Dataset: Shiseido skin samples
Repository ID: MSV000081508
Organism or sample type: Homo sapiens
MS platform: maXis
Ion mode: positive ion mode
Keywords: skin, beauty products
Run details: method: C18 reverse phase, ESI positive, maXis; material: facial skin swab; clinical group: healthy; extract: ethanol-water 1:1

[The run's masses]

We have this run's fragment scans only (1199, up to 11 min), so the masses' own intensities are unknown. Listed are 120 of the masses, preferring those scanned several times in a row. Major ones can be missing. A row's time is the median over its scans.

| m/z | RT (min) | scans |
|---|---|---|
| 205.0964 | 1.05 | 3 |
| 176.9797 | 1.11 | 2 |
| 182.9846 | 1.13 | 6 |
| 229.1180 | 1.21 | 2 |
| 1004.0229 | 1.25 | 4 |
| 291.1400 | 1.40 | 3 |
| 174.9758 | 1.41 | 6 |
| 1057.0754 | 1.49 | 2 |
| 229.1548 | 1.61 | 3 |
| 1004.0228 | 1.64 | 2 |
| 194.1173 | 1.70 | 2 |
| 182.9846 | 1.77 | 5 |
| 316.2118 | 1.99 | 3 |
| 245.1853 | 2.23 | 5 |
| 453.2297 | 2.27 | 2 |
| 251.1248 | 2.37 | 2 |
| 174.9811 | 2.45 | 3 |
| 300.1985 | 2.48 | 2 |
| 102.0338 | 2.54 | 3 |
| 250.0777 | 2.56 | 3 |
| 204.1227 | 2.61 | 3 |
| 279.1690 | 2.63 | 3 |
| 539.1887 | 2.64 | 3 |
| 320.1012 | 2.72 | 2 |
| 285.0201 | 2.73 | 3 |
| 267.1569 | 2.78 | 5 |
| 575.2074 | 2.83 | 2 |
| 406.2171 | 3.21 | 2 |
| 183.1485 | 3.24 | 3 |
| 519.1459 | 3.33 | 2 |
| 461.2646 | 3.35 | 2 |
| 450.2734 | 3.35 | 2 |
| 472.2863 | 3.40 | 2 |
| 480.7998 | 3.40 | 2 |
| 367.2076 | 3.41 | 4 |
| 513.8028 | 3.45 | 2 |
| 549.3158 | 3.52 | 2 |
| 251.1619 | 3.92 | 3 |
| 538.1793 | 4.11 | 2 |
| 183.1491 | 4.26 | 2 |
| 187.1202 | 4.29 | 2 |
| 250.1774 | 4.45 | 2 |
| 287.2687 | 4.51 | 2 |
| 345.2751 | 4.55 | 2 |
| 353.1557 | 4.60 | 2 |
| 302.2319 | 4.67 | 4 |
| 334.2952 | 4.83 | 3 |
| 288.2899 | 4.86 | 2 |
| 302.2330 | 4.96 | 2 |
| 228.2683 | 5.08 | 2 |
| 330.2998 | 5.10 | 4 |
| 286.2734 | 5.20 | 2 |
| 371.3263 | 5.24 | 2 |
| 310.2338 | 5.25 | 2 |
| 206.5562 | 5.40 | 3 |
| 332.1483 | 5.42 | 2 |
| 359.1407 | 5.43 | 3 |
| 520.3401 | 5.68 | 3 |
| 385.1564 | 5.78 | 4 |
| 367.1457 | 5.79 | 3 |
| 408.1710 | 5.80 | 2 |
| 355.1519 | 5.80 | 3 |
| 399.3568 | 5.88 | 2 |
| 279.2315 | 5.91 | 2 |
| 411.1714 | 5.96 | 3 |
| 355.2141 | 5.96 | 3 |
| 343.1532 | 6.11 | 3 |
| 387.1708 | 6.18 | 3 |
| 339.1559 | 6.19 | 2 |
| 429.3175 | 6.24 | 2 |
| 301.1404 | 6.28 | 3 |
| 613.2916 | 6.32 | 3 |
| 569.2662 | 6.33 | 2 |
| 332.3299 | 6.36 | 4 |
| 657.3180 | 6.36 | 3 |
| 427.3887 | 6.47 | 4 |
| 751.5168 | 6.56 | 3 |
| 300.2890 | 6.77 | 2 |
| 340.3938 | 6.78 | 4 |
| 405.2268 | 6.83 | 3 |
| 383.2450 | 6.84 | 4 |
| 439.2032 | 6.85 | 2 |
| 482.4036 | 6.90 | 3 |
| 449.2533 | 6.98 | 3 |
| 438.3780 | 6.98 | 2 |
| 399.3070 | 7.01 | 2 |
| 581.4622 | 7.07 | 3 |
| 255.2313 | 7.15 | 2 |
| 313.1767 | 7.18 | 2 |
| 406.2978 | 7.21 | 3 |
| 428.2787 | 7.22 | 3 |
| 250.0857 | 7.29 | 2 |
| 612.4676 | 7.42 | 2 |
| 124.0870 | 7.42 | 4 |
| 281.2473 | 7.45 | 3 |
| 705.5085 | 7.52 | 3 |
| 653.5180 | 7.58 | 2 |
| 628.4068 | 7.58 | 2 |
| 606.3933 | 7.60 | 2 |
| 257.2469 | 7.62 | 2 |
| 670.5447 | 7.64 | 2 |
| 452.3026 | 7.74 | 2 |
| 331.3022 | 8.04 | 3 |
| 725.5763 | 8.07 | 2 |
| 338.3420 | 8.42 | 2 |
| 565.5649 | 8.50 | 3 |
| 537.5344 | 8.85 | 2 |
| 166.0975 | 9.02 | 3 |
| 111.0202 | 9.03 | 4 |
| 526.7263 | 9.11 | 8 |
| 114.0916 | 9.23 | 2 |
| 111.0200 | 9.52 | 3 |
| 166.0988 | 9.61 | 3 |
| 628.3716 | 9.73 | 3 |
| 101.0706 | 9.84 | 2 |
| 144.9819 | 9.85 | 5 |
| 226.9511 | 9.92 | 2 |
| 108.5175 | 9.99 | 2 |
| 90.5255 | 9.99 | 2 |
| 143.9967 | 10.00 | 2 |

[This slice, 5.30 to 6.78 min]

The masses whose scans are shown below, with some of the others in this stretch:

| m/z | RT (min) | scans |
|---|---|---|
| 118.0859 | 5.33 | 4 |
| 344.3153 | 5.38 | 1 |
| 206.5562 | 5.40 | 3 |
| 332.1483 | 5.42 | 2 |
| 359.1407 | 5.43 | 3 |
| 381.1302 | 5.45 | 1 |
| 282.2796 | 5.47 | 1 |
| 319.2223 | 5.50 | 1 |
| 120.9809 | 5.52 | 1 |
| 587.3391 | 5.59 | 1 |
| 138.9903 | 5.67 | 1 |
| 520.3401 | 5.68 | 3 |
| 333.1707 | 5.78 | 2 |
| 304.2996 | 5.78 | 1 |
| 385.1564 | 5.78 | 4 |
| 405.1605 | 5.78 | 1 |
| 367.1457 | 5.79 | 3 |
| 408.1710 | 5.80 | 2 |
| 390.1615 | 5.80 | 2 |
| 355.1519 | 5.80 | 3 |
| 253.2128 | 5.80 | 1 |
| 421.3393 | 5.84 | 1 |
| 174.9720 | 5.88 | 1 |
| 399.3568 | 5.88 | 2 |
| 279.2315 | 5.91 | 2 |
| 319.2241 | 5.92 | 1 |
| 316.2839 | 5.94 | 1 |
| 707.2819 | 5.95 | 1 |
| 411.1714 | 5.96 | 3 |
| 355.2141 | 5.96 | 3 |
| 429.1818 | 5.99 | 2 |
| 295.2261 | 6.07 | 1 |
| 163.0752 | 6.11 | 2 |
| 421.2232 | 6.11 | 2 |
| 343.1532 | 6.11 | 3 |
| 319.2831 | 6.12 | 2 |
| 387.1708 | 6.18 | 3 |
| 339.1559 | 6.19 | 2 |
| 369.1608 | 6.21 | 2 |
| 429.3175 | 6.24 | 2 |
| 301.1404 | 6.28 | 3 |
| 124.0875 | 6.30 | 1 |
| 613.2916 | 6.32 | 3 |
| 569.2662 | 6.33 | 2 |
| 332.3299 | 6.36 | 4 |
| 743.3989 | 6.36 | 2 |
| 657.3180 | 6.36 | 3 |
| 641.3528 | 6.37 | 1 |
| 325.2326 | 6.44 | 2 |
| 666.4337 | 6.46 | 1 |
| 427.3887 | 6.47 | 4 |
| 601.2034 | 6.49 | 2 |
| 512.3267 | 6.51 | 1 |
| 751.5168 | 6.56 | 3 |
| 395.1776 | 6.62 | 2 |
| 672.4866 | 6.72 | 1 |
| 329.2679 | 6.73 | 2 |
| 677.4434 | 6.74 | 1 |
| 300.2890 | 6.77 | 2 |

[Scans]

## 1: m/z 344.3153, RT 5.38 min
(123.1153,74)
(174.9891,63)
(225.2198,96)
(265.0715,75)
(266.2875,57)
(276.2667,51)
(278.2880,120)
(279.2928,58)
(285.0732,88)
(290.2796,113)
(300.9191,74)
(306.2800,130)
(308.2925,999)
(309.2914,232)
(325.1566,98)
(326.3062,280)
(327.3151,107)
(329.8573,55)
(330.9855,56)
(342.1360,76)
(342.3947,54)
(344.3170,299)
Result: Mass differences fit H2O to 326.3062, 2 H2O to 308.2925. The ion is C20H42NO3+. A better scan would help confirm this.

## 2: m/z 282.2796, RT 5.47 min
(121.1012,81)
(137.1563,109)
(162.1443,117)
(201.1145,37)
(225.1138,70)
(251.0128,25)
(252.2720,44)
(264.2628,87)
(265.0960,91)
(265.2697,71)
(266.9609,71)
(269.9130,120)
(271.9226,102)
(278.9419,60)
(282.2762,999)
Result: Ion formula probably C18H36NO+. A better scan would help confirm this.

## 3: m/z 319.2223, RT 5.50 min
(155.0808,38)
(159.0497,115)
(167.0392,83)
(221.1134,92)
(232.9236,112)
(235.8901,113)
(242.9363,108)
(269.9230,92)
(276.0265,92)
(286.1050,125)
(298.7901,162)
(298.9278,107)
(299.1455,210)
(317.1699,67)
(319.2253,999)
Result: Ion formula probably C18H32NaO3+. Another ion of the same compound would help confirm this. Much of the strong signal is not assigned to this ion.

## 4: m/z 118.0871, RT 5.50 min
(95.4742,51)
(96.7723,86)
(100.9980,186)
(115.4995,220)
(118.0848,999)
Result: Ion formula probably C5H12NO2+. A better scan would help confirm this.

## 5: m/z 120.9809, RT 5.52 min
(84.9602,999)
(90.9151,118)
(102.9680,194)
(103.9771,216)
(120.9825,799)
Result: Reads as inorganic or metal-containing ion. A better scan would help confirm this.

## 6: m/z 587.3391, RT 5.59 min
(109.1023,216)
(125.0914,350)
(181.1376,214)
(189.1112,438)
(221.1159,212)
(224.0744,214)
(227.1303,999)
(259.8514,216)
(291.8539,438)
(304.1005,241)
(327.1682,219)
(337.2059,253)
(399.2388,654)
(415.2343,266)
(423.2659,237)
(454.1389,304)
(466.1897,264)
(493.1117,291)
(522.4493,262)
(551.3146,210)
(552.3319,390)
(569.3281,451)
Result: Mass differences fit H2O to 569.3281, 2 H2O to 551.3146. Ion formula probably C30H51O11+. A better scan would help confirm this.

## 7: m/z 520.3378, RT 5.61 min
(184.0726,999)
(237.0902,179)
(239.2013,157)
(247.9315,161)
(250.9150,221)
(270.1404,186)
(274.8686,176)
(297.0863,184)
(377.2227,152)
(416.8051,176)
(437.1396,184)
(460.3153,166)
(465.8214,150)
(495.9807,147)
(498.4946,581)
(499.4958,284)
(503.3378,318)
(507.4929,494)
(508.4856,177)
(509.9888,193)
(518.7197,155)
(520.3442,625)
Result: Mass differences fit C2H4O2 to 460.3153. The ion is C26H51NO7P+. A better scan would help confirm this. Much of the strong signal is not assigned to this ion.

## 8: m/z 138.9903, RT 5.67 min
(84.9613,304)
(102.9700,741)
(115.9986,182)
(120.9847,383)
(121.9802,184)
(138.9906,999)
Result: Reads as inorganic or metal-containing ion.

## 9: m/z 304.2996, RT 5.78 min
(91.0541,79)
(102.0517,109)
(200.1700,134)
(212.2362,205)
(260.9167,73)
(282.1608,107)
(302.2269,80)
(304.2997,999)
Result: Peaks explained: 212.2362 C14H30N+, 91.0541 C7H7+. Ion formula probably C21H38N+.

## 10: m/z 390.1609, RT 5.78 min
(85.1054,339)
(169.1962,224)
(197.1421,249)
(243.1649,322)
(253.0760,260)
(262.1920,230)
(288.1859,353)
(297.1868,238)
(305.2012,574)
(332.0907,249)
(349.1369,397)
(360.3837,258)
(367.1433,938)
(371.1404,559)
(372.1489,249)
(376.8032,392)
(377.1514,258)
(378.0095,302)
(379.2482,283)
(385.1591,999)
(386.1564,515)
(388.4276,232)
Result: Mass differences fit H2O to 372.1489. By mass alone: 169.1962 C12H25+.

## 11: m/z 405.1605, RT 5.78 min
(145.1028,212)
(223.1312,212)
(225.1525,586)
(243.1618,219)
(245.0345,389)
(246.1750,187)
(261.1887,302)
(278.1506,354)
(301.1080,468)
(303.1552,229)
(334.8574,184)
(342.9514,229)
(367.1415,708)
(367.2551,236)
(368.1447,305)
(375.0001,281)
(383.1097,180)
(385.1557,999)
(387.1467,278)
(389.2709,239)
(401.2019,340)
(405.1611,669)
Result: Mass differences fit H2O to 387.1467, HF to 385.1557. Assigned product ions: 385.1557 C19H22ClN6O+, 301.1080 C17H18ClN2O+, 225.1525 C11H18FN4+. Ion formula probably C19H23ClFN6O+.
Ranked candidates for C19H22ClFN6O [M+H]+: 31% CC1(F)CCN(c2nc(-c3cnc(N)c(Cl)c3)cc(N3CC4CC3CO4)n2)C1; 69% something else

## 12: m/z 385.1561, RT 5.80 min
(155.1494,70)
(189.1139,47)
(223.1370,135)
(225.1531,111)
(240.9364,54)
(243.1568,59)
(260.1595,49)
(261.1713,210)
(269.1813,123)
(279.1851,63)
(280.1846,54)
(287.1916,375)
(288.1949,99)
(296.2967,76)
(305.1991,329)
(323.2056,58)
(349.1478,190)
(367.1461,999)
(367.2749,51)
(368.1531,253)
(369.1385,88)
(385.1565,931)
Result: Mass differences fit H2O to 367.1461, SO3 to 305.1991.

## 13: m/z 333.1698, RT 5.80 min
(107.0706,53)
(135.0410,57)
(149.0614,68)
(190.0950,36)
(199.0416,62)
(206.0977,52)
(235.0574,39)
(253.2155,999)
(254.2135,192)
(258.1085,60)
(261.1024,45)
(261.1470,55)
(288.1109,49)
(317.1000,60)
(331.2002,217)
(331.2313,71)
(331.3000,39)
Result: Mass differences fit SO3 to 253.2155. Assigned product ions: 253.2155 C14H30NaO2+, 107.0706 C4H11O3+. [M+Na]+ of C14H30O5S; a weak lead is C12-ae1s (tentative), CCCCCCCCCCCCOCCOS(=O)(=O)O or something close to it.

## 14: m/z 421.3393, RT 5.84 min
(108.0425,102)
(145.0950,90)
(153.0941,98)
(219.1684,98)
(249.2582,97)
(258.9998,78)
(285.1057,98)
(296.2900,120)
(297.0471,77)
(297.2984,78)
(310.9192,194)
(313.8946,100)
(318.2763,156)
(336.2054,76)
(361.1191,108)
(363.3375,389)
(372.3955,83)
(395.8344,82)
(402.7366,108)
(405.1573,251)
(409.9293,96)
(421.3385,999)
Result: The ion is C23H46N2NaO3+. Another ion of the same compound would help confirm this.

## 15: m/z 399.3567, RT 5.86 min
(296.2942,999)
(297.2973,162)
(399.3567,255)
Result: [M+H]+ of C23H46N2O3; probably pendecamaine, CCCCCCCCCCCCCCCC(=O)NCCC[N+](C)(C)CC(=O)[O-] or a near isomer.

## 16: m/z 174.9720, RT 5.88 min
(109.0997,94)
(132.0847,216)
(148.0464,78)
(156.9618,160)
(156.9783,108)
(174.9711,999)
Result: Reads as inorganic or metal-containing ion. A better scan would help confirm this.

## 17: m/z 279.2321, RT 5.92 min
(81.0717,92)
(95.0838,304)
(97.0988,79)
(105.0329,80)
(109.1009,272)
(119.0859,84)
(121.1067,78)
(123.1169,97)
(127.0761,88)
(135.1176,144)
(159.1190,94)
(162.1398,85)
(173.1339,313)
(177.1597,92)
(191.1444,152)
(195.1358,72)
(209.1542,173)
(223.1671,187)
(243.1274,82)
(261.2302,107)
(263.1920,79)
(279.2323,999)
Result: Peaks explained: 223.1671 C14H23O2+, 209.1542 C13H21O2+, 191.1444 C13H19O+, 135.1176 C10H15+, 109.1009 C8H13+, 95.0838 C7H11+. The ion is C18H31O2+.

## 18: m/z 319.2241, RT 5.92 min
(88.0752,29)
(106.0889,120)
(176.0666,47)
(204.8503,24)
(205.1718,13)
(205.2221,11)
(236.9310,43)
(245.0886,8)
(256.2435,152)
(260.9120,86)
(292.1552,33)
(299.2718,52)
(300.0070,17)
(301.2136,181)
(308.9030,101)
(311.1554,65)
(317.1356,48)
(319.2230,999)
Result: Mass differences fit H2O to 301.2136. Ion formula probably C20H31O3+. A better scan would help confirm this.

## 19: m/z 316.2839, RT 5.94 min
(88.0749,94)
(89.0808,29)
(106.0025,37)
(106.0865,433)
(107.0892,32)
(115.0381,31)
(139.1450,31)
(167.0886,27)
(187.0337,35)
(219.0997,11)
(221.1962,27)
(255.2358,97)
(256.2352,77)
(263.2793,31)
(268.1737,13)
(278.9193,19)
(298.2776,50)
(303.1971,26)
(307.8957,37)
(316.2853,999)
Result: Ion formula probably C18H38NO3+. A better scan would help confirm this.
Ranked candidates for C18H37NO3 [M+H]+: 22% N,N-bis(2-hydroxyethyl)tetradecanamide, CCCCCCCCCCCCCC(=O)N(CCO)CCO; 78% something else

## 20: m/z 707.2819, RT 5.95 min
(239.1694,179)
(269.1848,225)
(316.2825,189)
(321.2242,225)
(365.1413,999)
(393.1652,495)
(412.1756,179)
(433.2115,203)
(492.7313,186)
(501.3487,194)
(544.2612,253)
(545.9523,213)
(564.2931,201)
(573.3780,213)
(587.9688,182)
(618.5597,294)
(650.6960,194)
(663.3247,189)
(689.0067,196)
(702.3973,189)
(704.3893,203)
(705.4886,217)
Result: [2M+Na]+ of C20H22O5; a weak lead is Di(propylene glycol) dibenzoate, CC(COCC(C)OC(=O)c1ccccc1)OC(=O)c1ccccc1 or something close to it. Another ion of the same compound would help confirm this.

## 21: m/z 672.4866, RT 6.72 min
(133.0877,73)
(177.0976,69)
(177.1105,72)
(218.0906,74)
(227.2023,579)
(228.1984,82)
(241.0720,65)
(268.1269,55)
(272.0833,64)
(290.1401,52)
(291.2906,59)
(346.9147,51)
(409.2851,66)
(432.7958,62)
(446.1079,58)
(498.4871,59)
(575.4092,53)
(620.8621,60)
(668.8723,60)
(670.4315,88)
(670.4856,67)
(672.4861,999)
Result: [M+NH4]+ of C33H66O12; a weak lead is CCCCCCCCCCCC(=O)OCCOCCOCCOCCOCCOCCOCCOCCOCCOCCOC or something close to it. A better scan would help confirm this.

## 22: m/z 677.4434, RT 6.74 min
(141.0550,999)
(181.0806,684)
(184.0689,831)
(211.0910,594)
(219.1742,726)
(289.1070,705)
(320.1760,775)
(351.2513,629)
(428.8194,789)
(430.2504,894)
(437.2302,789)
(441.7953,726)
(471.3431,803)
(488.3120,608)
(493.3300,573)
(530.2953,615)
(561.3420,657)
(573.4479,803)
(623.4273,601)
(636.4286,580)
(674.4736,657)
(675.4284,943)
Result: Elutes with scan 21, and together they fit one molecule, C33H66O12, as [M+NH4]+ there and [M+Na]+ here. The ion is then C33H66NaO12+.

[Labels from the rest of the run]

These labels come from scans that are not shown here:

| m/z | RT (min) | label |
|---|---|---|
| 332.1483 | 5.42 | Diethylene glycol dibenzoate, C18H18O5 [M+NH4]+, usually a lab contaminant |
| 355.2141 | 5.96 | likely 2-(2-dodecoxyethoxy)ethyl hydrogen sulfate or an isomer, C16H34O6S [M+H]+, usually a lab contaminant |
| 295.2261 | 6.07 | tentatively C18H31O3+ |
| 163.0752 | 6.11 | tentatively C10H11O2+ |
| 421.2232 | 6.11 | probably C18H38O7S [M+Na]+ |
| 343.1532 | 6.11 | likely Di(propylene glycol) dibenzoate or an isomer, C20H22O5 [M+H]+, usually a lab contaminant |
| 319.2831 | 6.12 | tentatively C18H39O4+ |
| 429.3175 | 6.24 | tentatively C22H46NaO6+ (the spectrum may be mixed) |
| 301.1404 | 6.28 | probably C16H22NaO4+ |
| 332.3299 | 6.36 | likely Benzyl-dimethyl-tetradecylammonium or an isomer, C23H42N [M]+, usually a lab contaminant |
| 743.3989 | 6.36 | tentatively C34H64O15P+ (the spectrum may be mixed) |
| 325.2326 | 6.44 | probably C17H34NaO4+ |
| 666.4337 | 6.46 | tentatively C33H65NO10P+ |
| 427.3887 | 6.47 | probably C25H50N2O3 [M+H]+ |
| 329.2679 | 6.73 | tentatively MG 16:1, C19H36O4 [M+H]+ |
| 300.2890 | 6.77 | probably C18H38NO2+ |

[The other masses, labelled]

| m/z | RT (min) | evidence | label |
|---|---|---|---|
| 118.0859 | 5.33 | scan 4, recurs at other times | tentatively C5H12NO2+ (perhaps background, or a peak's tail) |
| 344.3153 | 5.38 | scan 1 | probably C20H42NO3+ |
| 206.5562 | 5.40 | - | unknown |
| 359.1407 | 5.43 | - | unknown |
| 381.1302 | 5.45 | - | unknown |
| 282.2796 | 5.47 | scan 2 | tentatively C18H36NO+ |
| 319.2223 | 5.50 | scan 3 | tentatively C18H32NaO3+ (the spectrum may be mixed) |
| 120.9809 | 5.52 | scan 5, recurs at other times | probably an inorganic or metal-containing ion (perhaps background, or a peak's tail) |
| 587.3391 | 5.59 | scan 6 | tentatively C30H51O11+ |
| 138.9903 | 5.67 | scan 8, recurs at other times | probably an inorganic or metal-containing ion (perhaps background, or a peak's tail) |
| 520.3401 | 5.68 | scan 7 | probably C26H51NO7P+ (the spectrum may be mixed) |
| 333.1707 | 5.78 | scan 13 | tentatively C12-ae1s (tentative) or an isomer, C14H30O5S [M+Na]+, usually a lab contaminant |
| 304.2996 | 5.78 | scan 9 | tentatively C21H38N+ |
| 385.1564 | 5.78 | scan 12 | unknown |
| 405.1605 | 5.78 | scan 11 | tentatively C19H23ClFN6O+ |
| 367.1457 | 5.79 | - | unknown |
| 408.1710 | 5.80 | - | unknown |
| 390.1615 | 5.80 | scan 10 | unknown |
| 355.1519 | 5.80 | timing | probably [M+2Na-H]+ of the molecule that gives 333.1707 (tentatively C12-ae1s (tentative) or an isomer), usually a lab contaminant |
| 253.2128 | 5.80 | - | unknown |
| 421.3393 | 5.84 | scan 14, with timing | probably [M+Na]+ of the molecule that gives 399.3568 (likely pendecamaine or an isomer), usually a lab contaminant |
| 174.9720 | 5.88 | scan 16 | probably an inorganic or metal-containing ion |
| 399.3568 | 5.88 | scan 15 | likely pendecamaine or an isomer, C23H46N2O3 [M+H]+, usually a lab contaminant |
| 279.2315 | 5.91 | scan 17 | C18H31O2+ |
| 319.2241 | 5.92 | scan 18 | tentatively C20H31O3+ |
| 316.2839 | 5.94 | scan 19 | tentatively C18H38NO3+ |
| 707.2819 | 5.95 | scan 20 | tentatively Di(propylene glycol) dibenzoate or an isomer, C20H22O5 [2M+Na]+, usually a lab contaminant |
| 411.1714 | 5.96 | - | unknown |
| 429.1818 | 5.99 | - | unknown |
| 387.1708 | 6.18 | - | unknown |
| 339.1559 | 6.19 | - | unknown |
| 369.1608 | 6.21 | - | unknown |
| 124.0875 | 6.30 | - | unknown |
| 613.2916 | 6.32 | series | probably an ethoxylated polymer, one of a series with steps of C2H4O |
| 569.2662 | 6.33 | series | probably an ethoxylated polymer, one of a series with steps of C2H4O |
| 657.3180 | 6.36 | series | probably an ethoxylated polymer, one of a series with steps of C2H4O |
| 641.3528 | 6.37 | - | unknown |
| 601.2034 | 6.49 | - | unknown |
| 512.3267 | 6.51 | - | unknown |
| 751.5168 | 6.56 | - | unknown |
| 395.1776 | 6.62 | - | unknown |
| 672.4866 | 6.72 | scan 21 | tentatively CCCCCCCCCCCC(=O)OCCOCCOCCOCCOCCOCCOCCOCCOCCOCCOC or an isomer, C33H66O12 [M+NH4]+, usually a lab contaminant |
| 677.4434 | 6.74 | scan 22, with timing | probably [M+Na]+ of the molecule that gives 672.4866 (C33H66O12), usually a lab contaminant |

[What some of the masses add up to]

- At 5.78 min, 2 masses probably come from one molecule, tentatively C12-ae1s (tentative) or an isomer (C14H30O5S), usually a lab contaminant: 333.1707 [M+Na]+ and 355.1519 [M+2Na-H]+.
- At 5.88 min, 2 masses probably come from one molecule, likely pendecamaine or an isomer (C23H46N2O3), usually a lab contaminant: 399.3568 [M+H]+ and 421.3393 [M+Na]+.
- At 6.72 min, 2 masses probably come from one molecule, tentatively CCCCCCCCCCCC(=O)OCCOCCOCCOCCOCCOCCOCCOCCOCCOCCOC or an isomer (C33H66O12), usually a lab contaminant: 672.4866 [M+NH4]+ and 677.4434 [M+Na]+.